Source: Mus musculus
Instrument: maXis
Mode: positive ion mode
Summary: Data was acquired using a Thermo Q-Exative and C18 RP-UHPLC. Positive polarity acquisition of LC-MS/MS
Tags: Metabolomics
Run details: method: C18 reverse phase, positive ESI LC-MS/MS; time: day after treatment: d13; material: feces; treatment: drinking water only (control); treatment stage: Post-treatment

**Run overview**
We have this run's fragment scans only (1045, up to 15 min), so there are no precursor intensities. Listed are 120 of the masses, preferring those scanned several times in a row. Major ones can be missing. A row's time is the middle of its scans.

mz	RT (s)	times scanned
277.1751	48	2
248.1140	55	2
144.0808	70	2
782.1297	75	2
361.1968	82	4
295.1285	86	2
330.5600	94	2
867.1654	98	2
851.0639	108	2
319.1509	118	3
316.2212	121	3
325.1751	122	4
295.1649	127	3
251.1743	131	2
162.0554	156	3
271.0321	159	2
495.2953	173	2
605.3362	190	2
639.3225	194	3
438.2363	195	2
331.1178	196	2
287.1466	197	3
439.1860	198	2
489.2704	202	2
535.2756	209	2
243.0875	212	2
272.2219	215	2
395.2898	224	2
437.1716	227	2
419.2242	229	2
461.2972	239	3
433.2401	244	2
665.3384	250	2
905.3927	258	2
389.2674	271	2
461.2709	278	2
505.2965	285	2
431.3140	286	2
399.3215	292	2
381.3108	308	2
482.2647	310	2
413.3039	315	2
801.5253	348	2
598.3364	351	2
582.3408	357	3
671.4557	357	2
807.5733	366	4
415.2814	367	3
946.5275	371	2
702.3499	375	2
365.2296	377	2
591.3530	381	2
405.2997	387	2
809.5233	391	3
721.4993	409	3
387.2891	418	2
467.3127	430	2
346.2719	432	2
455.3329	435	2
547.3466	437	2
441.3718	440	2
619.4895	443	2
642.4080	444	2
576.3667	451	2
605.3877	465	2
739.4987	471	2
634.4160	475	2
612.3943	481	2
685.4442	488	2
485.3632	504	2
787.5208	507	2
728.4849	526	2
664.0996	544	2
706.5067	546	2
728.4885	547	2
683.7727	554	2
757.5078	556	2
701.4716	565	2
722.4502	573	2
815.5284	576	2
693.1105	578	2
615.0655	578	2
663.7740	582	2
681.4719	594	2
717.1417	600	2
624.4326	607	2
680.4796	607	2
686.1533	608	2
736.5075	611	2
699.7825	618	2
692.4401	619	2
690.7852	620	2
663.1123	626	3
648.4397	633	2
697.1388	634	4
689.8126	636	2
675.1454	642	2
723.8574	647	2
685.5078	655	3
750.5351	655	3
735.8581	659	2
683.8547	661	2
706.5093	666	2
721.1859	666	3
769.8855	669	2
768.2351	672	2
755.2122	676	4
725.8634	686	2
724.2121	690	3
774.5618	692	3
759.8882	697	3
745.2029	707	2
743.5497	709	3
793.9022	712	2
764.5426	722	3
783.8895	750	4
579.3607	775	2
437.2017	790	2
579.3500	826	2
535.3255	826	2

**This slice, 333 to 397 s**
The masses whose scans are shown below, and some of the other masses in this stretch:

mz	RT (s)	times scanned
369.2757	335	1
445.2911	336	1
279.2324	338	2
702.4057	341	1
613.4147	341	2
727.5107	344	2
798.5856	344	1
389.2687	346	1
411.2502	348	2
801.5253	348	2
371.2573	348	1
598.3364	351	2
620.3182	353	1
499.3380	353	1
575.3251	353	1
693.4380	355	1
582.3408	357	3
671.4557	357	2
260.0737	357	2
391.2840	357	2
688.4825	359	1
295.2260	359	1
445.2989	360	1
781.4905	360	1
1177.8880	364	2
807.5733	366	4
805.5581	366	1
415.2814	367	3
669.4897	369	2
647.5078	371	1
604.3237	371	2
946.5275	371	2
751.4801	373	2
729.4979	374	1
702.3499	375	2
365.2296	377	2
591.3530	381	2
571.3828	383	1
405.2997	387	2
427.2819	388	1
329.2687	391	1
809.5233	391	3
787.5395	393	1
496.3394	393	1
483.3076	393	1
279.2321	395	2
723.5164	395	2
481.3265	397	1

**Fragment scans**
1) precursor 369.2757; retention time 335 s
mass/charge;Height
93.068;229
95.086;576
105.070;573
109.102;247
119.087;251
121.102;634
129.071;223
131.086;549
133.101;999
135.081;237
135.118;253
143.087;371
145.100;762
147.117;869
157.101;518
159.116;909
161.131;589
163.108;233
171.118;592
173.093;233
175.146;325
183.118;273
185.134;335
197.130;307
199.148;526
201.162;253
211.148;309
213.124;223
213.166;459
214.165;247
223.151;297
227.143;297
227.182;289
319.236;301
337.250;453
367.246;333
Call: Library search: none. Formula candidates: C20H37N2O4+, score 0.15; C23H38NaO2+, score 0.11. Neutral losses: CH4O to 337.250. Low-mass fragments fit 163.108 C6H15N2O3+, 159.116 C12H15+, 157.101 C12H13+, 147.117 C11H15+, 135.081 C9H11O+, 133.101 C10H13+, 131.086 C10H11+, 129.071 C10H9+, 121.102 C9H13+, 105.070 C8H9+, 95.086 C7H11+.

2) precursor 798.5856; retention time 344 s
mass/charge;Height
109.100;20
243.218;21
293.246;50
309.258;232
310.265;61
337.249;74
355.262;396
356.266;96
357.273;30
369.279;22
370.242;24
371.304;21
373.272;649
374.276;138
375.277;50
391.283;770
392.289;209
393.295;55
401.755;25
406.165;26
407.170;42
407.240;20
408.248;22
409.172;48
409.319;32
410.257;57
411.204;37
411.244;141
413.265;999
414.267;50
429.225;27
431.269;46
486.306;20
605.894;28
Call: Best ion formula, uncertain: C48H80NO8+. Another ion of the same compound would help confirm this. Confidence 0.83.
Assigned peaks: m/z 293.246 C19H33O2+ | m/z 309.258 C23H33+ | m/z 355.262 C24H35O2+ | m/z 373.272 C24H37O3+ | m/z 391.283 C24H39O4+ | m/z 407.170 C21H27O8+

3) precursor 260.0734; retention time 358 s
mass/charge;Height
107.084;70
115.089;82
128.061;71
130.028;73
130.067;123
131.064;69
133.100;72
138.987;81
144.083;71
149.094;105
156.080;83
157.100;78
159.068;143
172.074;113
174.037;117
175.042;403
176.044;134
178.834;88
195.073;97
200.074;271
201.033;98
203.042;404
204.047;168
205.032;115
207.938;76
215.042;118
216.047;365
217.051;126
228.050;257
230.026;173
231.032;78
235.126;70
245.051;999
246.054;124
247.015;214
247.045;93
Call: C14H14NO2S+; most likely C14H13NO2S as [M+H]+. No structure assigned. Confidence 0.81.
Assigned peaks: m/z 156.080 C11H10N+ | m/z 157.100 C12H13+ | m/z 159.068 C10H9NO+• | m/z 174.037 C10H8NS+ loss of C4H6O2 | m/z 205.032 C11H9O2S+ loss of C3H5N | m/z 216.047 C12H10NOS+ loss of C2H4O | m/z 230.026 C12H8NO2S+ loss of C2H6 | m/z 245.051 C13H11NO2S+•

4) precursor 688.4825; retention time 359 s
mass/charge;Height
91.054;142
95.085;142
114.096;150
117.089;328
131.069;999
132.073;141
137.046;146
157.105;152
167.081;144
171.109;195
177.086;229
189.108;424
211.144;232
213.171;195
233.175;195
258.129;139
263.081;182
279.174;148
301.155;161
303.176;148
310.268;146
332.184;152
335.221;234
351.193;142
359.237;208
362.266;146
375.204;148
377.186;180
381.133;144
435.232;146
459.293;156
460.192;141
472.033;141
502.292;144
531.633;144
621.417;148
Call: Best ion formula, uncertain: C33H70NO13+. Another ion of the same compound would help confirm this. Much of the strong signal is not assigned to this ion.

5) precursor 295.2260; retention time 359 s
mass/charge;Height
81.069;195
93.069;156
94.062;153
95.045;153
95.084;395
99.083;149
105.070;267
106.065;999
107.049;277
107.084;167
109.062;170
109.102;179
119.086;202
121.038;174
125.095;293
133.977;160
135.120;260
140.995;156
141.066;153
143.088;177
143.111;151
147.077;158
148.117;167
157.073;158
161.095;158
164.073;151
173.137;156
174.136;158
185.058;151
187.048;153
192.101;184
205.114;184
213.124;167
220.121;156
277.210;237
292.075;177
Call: Best ion formula, uncertain: C18H31O3+. Much of the strong signal is not assigned to this ion.

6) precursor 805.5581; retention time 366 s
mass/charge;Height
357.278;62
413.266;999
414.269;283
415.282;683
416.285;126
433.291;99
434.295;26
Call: Tentatively CC(CCC(=O)O)C1CCC2C3C(O)CC4CC(OC(=O)CCC(C)C5CCC6C7C(O)CC8CC(O)CCC8(C)C7CC(O)C56C)CCC4(C)C3CCC12C or a related isomer (C48H78O8, [M+Na]+). Another ion of the same compound would help confirm this. Confidence 0.51.

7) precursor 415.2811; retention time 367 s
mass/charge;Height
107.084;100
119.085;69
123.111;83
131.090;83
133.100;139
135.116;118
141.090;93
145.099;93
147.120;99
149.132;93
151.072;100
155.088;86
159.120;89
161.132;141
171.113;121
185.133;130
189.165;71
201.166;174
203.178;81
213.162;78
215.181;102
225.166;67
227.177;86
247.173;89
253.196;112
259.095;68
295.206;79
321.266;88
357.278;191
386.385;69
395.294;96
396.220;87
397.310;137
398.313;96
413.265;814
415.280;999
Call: Composition C24H40NaO4+; not identified further.

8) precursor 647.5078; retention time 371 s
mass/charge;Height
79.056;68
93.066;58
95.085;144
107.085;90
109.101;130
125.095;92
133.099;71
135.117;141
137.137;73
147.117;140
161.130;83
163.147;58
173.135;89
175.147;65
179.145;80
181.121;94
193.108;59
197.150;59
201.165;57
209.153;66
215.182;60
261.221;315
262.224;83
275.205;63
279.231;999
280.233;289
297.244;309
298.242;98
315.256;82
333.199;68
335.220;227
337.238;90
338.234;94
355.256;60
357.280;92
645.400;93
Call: Best ion formula, uncertain: C36H71O9+. This scan alone may not settle the call. Confidence 0.78.
Assigned peaks: m/z 95.085 C7H11+ | m/z 107.085 C8H11+ | m/z 109.101 C8H13+ | m/z 135.117 C10H15+ | m/z 147.117 C11H15+ | m/z 163.147 C12H19+ | m/z 175.147 C13H19+ | m/z 181.121 C11H17O2+ | m/z 193.108 C8H17O5+ | m/z 209.153 C13H21O2+ | m/z 261.221 C18H29O+ | m/z 279.231 C18H31O2+ | m/z 297.244 C18H33O3+ | m/z 335.220 C20H31O4+ | m/z 337.238 C20H33O4+
Structure candidates for C36H70O9 [M+H]+, most likely first: O=C(O)CCCCCCCC(O)C(O)CCCCCCCCOC(=O)CCCCCCCC(O)C(O)CCCCCCCCO: 0.11 | not listed: 0.89

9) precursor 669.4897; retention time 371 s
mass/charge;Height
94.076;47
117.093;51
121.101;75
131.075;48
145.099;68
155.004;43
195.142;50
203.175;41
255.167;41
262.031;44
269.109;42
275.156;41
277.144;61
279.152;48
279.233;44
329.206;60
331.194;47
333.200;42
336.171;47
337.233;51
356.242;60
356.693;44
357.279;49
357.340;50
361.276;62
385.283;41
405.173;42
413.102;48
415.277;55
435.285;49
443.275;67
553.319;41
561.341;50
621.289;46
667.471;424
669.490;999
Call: Best ion formula, uncertain: C36H70NaO9+. Another ion of the same compound would help confirm this.

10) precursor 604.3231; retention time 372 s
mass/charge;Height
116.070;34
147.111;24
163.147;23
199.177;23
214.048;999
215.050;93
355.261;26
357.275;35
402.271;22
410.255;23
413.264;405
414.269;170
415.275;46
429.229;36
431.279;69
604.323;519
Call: Best ion formula, uncertain: C34H47NNaO7+. Confidence 0.64.
Assigned peaks: m/z 214.048 C10H9NNaO3+ | m/z 413.264 C24H38NaO4+ | m/z 431.279 C26H39O5+ | m/z 604.323 C34H47NNaO7+ precursor
Structure candidates for C34H47NO7 [M+Na]+, most likely first: CC(CCC(=O)O)C1CCC2C3C(O)CC4CC(OC(=O)CC5C(=O)Nc6ccccc65)CCC4(C)C3CC(O)C12C (in silico): 0.23 | not listed: 0.77

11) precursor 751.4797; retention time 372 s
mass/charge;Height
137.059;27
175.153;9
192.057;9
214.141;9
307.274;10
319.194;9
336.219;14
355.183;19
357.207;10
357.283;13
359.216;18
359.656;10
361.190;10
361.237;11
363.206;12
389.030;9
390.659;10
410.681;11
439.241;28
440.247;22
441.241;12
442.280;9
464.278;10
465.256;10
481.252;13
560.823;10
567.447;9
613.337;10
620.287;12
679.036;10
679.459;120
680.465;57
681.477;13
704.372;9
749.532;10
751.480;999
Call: Best ion formula, uncertain: C36H72NaO14+. Another ion of the same compound would help confirm this.

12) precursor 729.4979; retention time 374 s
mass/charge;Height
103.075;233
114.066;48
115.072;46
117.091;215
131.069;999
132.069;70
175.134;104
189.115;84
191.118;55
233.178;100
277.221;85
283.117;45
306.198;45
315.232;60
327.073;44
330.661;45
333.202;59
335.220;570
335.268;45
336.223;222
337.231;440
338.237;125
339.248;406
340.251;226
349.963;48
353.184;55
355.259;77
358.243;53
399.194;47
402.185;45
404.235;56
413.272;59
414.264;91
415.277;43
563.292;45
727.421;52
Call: Best ion formula, uncertain: C36H73O14+. This scan alone may not settle the call. Confidence 0.78.
Assigned peaks: m/z 103.075 C5H11O2+ | m/z 117.091 C6H13O2+ | m/z 131.069 C6H11O3+ | m/z 175.134 C9H19O3+ | m/z 283.117 C14H19O6+ | m/z 315.232 C21H31O2+ | m/z 335.220 C20H31O4+ | m/z 413.272 C19H41O9+
Structure candidates for C36H72O14 [M+H]+, most likely first: CC(O)COC(C)COC(C)COC(C)COC(C)COC(C)COC(C)COC(C)COC(C)COC(C)COC(C)COCCC(=O)O: 0.15 | not listed: 0.85

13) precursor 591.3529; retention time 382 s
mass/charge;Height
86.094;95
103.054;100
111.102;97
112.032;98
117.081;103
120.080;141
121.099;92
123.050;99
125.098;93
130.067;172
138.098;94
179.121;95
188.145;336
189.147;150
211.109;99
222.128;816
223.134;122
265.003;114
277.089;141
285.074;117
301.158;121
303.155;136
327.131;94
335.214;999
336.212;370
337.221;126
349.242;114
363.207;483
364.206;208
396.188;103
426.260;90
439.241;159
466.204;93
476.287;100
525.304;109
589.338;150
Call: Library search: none. No formula scored well. Low-mass fragments fit 120.080 C8H10N+, 103.054 C8H7+.

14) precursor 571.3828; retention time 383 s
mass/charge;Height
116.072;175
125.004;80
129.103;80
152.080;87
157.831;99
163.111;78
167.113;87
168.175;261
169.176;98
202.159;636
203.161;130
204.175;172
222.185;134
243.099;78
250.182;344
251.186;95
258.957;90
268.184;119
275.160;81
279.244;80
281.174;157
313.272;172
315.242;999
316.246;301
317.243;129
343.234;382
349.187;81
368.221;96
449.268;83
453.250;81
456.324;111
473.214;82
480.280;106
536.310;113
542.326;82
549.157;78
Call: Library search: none. No formula scored well. Low-mass fragments fit 168.175 C11H22N+, 129.103 C6H13N2O+.

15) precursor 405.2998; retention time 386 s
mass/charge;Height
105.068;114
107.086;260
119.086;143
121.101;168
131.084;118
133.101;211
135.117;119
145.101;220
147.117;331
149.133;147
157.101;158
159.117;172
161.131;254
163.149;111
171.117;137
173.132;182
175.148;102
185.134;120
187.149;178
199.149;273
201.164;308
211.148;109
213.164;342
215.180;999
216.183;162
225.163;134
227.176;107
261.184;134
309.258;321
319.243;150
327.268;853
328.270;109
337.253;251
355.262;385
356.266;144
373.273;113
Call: Tentative: methyl (3alpha)-3-hydroxy-12-oxocholan-24-oate (C25H40O4, [M+H]+), C1CC(C(C)CCC(=O)OC)C2(C)C(=O)CC3C(CCC4CC(O)CCC43C)C12, or a close isomer. Class: Lipids and lipid-like molecules > Steroids and steroid derivatives.
Assigned peaks: m/z 107.086 C8H11+ | m/z 119.086 C9H11+ | m/z 121.101 C9H13+ | m/z 133.101 C10H13+ | m/z 135.117 C10H15+ | m/z 145.101 C11H13+ | m/z 147.117 C11H15+ | m/z 149.133 C11H17+ | m/z 157.101 C12H13+ | m/z 159.117 C12H15+ | m/z 161.131 C12H17+ | m/z 171.117 C13H15+ | m/z 173.132 C13H17+ | m/z 175.148 C13H19+ | m/z 199.149 C15H19+ | m/z 201.164 C15H21+ | m/z 213.164 C16H21+ | m/z 215.180 C16H23+ | m/z 309.258 C23H33+ | m/z 319.243 C24H31+ | m/z 327.268 C23H35O+ loss of C2H6O3 | m/z 337.253 C24H33O+ | m/z 355.262 C24H35O2+ | m/z 373.273 C24H37O3+ loss of CH4O

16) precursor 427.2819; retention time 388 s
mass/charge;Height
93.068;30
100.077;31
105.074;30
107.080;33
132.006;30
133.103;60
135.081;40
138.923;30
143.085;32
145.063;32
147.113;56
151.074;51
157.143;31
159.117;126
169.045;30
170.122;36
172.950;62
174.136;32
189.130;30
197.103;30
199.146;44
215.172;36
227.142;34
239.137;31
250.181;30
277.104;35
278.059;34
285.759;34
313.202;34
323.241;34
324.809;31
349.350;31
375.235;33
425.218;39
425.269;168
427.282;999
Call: Appears at about the same time as scan 15, and the two masses fit one molecule, C25H40O4, as [M+H]+ there and [M+Na]+ here. The ion is then C25H40NaO4+.

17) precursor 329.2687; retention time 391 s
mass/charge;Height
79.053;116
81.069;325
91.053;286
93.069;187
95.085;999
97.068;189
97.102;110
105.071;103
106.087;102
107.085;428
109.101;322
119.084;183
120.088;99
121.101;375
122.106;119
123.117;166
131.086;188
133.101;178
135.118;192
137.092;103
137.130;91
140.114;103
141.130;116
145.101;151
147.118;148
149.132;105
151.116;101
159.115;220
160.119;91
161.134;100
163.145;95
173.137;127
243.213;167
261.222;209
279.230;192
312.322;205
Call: Composition C19H37O4+; not identified further. This scan alone may not settle the call. Confidence 0.90.
Assigned peaks: m/z 79.053 C6H7+ | m/z 81.069 C6H9+ | m/z 91.053 C7H7+ | m/z 95.085 C7H11+ | m/z 105.071 C8H9+ | m/z 107.085 C8H11+ | m/z 109.101 C8H13+ | m/z 121.101 C9H13+ | m/z 123.117 C9H15+ | m/z 131.086 C10H11+ | m/z 133.101 C10H13+ | m/z 145.101 C11H13+ | m/z 149.132 C11H17+ | m/z 261.222 C18H29O+ | m/z 279.230 C18H31O2+

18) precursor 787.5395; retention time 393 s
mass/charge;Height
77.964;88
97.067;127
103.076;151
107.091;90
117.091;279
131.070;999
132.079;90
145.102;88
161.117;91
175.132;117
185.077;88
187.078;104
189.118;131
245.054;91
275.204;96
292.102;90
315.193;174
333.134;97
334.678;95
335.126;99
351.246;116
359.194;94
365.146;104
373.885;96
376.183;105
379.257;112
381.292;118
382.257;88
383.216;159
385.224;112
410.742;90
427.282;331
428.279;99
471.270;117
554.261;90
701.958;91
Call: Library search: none. No formula scored well. Low-mass fragments fit 161.117 C8H17O3+, 145.102 C11H13+, 103.076 C5H11O2+.

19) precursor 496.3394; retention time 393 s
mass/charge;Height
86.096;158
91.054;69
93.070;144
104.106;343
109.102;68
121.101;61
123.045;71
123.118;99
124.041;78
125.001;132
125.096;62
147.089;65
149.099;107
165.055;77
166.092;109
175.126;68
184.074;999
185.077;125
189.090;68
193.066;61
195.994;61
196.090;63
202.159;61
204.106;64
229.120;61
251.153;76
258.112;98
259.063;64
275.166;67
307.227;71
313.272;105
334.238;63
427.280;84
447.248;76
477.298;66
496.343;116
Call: LPC 16:0, C24H50NO7P, [M+H]+; lysophosphatidylcholine by its class-specific fragments. Branching and the place of the chain on the backbone are not determined.
Assigned peaks: m/z 86.096 C5H12N+ | m/z 91.054 C7H7+ | m/z 93.070 C7H9+ | m/z 104.106 C5H14NO+ | m/z 109.102 C8H13+ | m/z 121.101 C9H13+ | m/z 123.045 C7H7O2+ | m/z 125.096 C8H13O+ | m/z 165.055 C9H9O3+ | m/z 184.074 C5H15NO4P+ | m/z 189.090 C12H13O2+ | m/z 202.159 C14H20N+ | m/z 229.120 C8H22O5P+ | m/z 313.272 C19H37O3+ | m/z 427.280 C20H44O7P+ loss of C4H7N | m/z 496.343 C24H51NO7P+ precursor

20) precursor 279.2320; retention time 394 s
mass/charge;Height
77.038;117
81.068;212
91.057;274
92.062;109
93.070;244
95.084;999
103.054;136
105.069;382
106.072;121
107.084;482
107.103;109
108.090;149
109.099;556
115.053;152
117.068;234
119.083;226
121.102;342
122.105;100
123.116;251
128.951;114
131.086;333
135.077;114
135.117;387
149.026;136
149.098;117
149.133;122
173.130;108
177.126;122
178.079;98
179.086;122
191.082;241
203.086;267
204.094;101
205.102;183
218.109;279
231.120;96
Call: Composition C18H31O2+; not identified further. Much of the strong signal is not assigned to this ion.

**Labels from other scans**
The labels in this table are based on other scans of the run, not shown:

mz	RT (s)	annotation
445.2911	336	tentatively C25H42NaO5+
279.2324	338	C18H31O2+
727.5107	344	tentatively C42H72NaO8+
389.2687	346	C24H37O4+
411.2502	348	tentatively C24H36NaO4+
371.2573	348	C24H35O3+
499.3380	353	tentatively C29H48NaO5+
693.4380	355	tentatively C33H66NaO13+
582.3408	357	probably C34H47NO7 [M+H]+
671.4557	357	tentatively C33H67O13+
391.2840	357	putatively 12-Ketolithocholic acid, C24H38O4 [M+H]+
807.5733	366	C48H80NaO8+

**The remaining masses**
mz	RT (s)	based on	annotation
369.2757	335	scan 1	not assigned
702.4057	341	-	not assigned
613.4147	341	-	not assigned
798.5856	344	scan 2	tentatively C48H80NO8+
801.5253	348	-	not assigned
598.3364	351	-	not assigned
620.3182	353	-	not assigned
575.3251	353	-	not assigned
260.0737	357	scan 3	probably C14H13NO2S [M+H]+
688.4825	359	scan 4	tentatively C33H70NO13+ (the spectrum may be mixed)
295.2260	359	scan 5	tentatively C18H31O3+ (the spectrum may be mixed)
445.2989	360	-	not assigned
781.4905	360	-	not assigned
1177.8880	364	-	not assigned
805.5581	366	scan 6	tentatively CC(CCC(=O)O)C1CCC2C3C(O)CC4CC(OC(=O)CCC(C)C5CCC6C7C(O)CC8CC(O)CCC8(C)C7CC(O)C56C)CCC4(C)C3CCC12C or an isomer, C48H78O8 [M+Na]+
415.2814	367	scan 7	probably C24H40NaO4+
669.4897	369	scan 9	tentatively C36H70NaO9+
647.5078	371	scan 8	tentatively C36H71O9+
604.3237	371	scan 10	tentatively C34H47NNaO7+
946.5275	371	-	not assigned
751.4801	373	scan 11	tentatively C36H72NaO14+
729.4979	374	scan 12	tentatively C36H73O14+
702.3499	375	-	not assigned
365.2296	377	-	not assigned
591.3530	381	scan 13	not assigned
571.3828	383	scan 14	not assigned
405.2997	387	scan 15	tentatively methyl (3alpha)-3-hydroxy-12-oxocholan-24-oate or an isomer, C25H40O4 [M+H]+
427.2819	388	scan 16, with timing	probably [M+Na]+ of the molecule that gives 405.2997 (C25H40O4)
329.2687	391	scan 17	probably C19H37O4+
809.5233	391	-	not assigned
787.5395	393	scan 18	not assigned
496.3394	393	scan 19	LPC 16:0, C24H50NO7P [M+H]+
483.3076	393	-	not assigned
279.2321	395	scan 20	probably C18H31O2+ (the spectrum may be mixed)
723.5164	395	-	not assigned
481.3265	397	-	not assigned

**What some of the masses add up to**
- At 387 s, 2 masses probably come from one molecule, tentatively methyl (3alpha)-3-hydroxy-12-oxocholan-24-oate or an isomer (C25H40O4): 405.2997 [M+H]+ and 427.2819 [M+Na]+.